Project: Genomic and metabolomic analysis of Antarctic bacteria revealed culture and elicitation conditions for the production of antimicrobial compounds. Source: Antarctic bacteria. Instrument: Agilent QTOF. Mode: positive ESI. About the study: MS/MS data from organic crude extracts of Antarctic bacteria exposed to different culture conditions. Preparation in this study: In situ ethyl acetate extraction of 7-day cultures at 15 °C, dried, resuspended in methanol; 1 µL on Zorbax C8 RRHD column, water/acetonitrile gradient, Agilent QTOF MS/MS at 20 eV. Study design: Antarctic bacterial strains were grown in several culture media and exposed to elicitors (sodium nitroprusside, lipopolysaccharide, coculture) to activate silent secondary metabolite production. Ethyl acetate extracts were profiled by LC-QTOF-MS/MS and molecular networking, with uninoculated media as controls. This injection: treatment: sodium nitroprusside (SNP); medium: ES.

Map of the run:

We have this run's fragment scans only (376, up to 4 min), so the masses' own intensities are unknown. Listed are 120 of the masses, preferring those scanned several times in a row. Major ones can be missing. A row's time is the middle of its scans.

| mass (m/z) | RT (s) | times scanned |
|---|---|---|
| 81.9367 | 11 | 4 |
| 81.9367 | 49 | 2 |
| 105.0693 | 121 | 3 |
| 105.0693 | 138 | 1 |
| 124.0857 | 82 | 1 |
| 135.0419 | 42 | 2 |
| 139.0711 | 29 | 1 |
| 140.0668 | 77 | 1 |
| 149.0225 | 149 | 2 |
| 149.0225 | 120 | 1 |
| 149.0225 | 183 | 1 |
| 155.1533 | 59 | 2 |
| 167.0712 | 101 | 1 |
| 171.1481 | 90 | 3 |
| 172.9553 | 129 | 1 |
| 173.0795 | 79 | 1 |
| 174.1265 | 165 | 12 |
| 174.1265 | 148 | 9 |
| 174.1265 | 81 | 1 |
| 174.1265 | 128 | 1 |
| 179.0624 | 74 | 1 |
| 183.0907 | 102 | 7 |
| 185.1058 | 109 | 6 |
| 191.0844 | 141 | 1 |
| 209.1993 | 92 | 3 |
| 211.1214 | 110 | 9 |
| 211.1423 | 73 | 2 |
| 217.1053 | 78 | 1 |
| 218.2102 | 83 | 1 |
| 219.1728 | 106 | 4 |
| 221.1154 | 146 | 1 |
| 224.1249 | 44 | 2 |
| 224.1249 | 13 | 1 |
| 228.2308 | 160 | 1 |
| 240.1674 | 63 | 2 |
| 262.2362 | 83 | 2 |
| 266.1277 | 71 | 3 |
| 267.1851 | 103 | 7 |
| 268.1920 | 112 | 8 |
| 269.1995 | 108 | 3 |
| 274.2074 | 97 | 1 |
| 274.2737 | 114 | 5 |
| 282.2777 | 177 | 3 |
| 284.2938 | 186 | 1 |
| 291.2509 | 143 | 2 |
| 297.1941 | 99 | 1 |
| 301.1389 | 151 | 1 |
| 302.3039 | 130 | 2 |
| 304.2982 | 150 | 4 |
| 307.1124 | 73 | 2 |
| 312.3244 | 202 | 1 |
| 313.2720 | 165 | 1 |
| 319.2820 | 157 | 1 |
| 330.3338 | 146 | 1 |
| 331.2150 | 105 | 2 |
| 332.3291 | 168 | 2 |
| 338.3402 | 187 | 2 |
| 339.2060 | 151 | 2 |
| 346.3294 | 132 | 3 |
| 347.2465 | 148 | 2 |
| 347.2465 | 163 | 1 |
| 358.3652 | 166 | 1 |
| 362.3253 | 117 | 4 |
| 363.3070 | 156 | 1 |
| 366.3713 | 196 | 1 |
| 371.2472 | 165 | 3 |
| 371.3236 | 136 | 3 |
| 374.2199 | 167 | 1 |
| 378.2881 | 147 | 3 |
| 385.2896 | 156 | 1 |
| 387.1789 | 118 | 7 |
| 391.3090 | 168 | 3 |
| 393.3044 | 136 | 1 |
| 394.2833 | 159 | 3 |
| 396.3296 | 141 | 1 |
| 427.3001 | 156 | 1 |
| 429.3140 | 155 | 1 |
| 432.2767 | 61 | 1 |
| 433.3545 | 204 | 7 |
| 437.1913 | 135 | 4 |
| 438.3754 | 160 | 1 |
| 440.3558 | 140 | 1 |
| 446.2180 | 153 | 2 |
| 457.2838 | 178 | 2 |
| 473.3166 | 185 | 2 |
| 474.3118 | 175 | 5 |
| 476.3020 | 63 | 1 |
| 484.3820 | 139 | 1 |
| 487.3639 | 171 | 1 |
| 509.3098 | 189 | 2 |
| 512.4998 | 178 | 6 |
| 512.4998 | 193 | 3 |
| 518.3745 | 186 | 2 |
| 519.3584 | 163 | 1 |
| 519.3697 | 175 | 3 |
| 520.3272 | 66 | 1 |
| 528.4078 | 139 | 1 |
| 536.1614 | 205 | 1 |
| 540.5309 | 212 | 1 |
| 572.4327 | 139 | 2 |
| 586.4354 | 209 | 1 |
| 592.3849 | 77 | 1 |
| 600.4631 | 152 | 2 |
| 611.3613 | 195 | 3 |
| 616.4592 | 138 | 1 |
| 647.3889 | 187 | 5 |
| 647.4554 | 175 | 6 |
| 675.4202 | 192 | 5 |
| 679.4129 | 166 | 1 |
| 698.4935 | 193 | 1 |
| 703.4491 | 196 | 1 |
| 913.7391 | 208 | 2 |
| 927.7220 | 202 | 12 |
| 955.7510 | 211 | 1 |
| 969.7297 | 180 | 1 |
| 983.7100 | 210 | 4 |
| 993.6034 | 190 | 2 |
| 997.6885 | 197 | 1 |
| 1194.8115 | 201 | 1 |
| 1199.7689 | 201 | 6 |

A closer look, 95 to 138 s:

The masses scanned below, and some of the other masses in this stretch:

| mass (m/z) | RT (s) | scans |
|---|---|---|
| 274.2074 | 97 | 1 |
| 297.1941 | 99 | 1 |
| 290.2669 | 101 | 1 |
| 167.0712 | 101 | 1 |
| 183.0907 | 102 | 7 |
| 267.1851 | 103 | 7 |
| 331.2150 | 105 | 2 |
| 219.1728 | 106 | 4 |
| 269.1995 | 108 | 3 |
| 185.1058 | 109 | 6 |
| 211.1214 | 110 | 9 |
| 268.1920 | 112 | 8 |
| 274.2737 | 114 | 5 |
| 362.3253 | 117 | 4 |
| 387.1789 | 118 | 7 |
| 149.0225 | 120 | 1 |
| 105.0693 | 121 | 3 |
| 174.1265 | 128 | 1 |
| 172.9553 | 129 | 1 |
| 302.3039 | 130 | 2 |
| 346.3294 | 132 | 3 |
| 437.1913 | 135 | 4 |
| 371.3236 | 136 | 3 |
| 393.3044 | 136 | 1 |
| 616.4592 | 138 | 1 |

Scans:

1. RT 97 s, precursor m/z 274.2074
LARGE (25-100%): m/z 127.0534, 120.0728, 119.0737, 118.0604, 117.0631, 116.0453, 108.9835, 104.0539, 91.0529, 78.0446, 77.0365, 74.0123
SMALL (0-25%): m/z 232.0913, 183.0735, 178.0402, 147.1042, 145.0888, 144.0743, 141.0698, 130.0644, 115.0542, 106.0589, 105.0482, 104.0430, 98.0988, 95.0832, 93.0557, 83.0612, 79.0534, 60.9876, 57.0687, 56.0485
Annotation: Small ions: 83.0612 C4H7N2+, 57.0687 C4H9+, 56.0485 C3H6N+.

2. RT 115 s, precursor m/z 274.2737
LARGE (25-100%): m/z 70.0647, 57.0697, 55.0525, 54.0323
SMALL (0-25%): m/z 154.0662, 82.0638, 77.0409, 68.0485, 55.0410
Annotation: [M+H]+ of C16H35NO2; probably Lauryldiethanolamine, CCCCCCCCCCCCN(CCO)CCO or a near isomer. Class: Organonitrogen compounds.
Assigned peaks: 54.0323 C3H4N+; 55.0525 C4H7+; 57.0697 C4H9+; 68.0485 C4H6N+; 70.0647 C4H8N+; 82.0638 C5H8N+

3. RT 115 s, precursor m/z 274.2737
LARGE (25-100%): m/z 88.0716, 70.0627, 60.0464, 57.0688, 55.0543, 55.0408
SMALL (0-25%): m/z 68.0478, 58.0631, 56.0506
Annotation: [M+H]+ of C16H35NO2; probably Lauryldiethanolamine, CCCCCCCCCCCCN(CCO)CCO or a near isomer. Class: Organonitrogen compounds.
Assigned peaks: 55.0543 C4H7+; 56.0506 C3H6N+; 57.0688 C4H9+; 68.0478 C4H6N+

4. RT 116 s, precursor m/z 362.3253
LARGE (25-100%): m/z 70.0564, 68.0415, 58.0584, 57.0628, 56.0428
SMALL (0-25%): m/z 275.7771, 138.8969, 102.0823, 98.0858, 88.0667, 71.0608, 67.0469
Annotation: Tentative composition C20H44NO4+. This scan alone may not settle the call. Much of the strong signal is not assigned to this ion.

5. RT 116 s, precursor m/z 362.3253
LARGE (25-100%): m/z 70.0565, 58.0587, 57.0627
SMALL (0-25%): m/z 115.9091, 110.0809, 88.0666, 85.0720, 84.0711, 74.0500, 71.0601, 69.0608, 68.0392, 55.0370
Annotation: Tentative composition C20H44NO4+. This scan alone may not settle the call. Much of the strong signal is not assigned to this ion.

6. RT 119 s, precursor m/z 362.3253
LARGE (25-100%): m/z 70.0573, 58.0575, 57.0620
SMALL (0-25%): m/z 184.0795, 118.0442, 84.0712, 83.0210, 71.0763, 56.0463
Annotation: Composition C20H44NO4+; not identified further. This scan alone may not settle the call. Much of the strong signal is not assigned to this ion.

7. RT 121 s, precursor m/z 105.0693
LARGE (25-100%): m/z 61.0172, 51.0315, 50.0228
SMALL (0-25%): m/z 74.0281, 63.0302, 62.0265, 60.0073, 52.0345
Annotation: Tentative composition C8H9+. Much of the strong signal is not assigned to this ion.

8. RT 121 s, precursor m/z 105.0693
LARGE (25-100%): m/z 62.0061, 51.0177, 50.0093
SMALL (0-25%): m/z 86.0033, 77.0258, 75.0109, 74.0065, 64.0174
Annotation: Composition C8H9+; not identified further. Much of the strong signal is not assigned to this ion.

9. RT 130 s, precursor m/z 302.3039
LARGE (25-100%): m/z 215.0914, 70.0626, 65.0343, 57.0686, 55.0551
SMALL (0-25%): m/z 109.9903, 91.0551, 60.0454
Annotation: Composition C18H40NO2+; not identified further. This scan alone may not settle the call.

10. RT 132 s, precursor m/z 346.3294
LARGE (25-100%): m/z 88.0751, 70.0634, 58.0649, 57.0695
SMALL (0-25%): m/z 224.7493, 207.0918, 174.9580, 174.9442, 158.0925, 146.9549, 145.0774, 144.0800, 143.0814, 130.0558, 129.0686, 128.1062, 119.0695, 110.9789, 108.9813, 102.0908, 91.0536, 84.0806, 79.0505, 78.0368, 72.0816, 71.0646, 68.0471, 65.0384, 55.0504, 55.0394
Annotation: Tentative composition C20H44NO3+.
Assigned peaks: 57.0695 C4H9+; 58.0649 C3H8N+; 65.0384 C5H5+; 70.0634 C4H8N+; 72.0816 C4H10N+; 84.0806 C5H10N+; 88.0751 C4H10NO+; 91.0536 C7H7+; 102.0908 C5H12NO+; 119.0695 C5H11O3+; 128.1062 C7H14NO+

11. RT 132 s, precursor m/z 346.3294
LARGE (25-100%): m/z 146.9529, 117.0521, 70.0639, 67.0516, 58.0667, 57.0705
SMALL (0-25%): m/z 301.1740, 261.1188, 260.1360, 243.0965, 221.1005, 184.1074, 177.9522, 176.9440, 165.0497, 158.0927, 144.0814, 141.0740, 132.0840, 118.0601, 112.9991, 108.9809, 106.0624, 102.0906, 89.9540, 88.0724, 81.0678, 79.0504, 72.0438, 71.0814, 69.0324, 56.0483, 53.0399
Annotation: Composition C20H44NO3+; not identified further. This scan alone may not settle the call. Much of the strong signal is not assigned to this ion.

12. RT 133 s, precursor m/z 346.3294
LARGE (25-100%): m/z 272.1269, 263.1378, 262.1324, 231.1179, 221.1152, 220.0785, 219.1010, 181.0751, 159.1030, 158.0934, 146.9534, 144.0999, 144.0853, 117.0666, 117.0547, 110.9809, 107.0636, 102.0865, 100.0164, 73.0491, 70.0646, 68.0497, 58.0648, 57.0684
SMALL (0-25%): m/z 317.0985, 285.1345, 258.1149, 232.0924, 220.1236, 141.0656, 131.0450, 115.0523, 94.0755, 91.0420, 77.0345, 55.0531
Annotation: Composition C20H44NO3+; not identified further. This scan alone may not settle the call. Much of the strong signal is not assigned to this ion.

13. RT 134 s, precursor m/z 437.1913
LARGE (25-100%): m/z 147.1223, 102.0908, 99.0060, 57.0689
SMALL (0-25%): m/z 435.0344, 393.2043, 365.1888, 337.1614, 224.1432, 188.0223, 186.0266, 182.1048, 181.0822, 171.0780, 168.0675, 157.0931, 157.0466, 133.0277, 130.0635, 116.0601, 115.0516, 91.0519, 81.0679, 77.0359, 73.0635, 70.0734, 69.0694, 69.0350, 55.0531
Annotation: Tentative composition C24H30NaO6+. This scan alone may not settle the call.
Assigned peaks: 55.0531 C4H7+; 57.0689 C4H9+; 69.0694 C5H9+; 73.0635 C4H9O+; 133.0277 C8H5O2+; 157.0466 C5H10NaO4+; 171.0780 C10H12NaO+; 181.0822 C8H14NaO3+; 393.2043 C23H30NaO4+
Candidates for C24H30O6 [M+Na]+, with the chance of each: Eplerenone, COC(=O)C1CC2=CC(=O)CCC2(C)C23OC2CC2(C)C(CCC24CCC(=O)O4)C13, p=24%; something else, p=76%

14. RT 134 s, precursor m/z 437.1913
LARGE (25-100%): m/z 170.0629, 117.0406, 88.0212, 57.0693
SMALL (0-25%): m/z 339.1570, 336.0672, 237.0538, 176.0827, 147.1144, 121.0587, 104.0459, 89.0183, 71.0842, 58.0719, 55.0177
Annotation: Tentative composition C24H30NaO6+. This scan alone may not settle the call.
Assigned peaks: 55.0177 C3H3O+; 57.0693 C4H9+; 71.0842 C5H11+
Candidates for C24H30O6 [M+Na]+, with the chance of each: Eplerenone, COC(=O)C1CC2=CC(=O)CCC2(C)C23OC2CC2(C)C(CCC24CCC(=O)O4)C13, p=24%; something else, p=76%

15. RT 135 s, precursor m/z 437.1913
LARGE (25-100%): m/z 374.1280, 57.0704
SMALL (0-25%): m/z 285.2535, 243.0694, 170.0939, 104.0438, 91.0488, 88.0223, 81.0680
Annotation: Tentative composition C24H30NaO6+. This scan alone may not settle the call.
Assigned peaks: 57.0704 C4H9+
Candidates for C24H30O6 [M+Na]+, with the chance of each: Eplerenone, COC(=O)C1CC2=CC(=O)CCC2(C)C23OC2CC2(C)C(CCC24CCC(=O)O4)C13, p=24%; something else, p=76%

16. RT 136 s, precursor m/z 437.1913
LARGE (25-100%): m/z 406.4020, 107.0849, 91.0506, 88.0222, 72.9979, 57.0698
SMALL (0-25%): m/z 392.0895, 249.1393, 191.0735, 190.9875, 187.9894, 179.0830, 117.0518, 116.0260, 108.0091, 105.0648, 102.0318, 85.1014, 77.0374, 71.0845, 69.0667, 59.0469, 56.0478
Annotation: Tentative composition C24H30NaO6+. This scan alone may not settle the call.
Assigned peaks: 57.0698 C4H9+; 71.0845 C5H11+; 85.1014 C6H13+; 107.0849 C8H11+
Candidates for C24H30O6 [M+Na]+, with the chance of each: Eplerenone, COC(=O)C1CC2=CC(=O)CCC2(C)C23OC2CC2(C)C(CCC24CCC(=O)O4)C13, p=24%; something else, p=76%

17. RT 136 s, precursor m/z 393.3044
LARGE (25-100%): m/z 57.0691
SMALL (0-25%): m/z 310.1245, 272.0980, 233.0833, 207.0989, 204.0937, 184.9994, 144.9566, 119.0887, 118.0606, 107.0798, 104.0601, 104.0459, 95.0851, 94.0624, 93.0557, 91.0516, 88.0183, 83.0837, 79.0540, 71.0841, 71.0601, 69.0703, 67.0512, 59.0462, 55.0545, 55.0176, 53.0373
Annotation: Tentative composition C21H42N2NaO3+. Another ion of the same compound would help confirm this.
Assigned peaks: 55.0176 C3H3O+; 55.0545 C4H7+; 57.0691 C4H9+; 69.0703 C5H9+; 71.0601 C3H7N2+; 71.0841 C5H11+; 79.0540 C6H7+; 83.0837 C6H11+; 93.0557 C3H9O3+; 94.0624 C4H9NNa+; 95.0851 C7H11+; 104.0459 C5H7NNa+; 107.0798 C3H11N2O2+

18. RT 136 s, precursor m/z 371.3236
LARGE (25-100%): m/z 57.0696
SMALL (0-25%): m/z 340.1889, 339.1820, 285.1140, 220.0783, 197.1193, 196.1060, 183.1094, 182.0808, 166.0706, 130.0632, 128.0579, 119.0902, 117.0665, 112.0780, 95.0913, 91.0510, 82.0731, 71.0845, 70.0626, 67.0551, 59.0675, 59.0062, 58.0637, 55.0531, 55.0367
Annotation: Composition C21H43N2O3+; not identified further. This scan alone may not settle the call.
Assigned peaks: 55.0531 C4H7+; 57.0696 C4H9+; 58.0637 C3H8N+; 67.0551 C5H7+; 71.0845 C5H11+; 91.0510 C2H7N2O2+; 117.0665 C4H9N2O2+; 130.0632 C9H8N+

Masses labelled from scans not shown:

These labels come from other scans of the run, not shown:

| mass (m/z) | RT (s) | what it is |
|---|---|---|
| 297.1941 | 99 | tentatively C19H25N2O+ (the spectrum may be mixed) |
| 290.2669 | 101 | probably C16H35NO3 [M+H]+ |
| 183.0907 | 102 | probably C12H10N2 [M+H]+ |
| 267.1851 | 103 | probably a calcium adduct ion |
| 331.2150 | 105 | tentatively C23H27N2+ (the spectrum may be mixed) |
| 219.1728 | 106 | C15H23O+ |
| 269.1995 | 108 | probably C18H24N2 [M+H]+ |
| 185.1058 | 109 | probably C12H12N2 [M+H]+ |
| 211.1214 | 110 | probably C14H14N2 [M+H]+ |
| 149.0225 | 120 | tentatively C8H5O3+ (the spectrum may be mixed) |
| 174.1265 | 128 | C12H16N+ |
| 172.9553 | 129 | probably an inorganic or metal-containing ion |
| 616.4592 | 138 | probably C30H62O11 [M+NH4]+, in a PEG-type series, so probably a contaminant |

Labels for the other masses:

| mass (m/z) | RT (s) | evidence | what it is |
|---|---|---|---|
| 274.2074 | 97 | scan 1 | unknown |
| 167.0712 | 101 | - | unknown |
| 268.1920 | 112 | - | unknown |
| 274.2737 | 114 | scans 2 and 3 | likely Lauryldiethanolamine or an isomer, C16H35NO2 [M+H]+, usually a lab contaminant |
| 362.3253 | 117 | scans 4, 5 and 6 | tentatively C20H44NO4+ (the spectrum may be mixed) |
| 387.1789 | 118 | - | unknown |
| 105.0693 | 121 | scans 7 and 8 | tentatively C8H9+ (the spectrum may be mixed) |
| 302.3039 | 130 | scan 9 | probably C18H40NO2+ |
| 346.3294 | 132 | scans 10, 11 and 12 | tentatively C20H44NO3+ |
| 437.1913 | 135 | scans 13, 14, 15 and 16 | tentatively C24H30NaO6+ |
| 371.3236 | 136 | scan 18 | probably C21H43N2O3+ |
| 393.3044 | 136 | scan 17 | tentatively C21H42N2NaO3+ |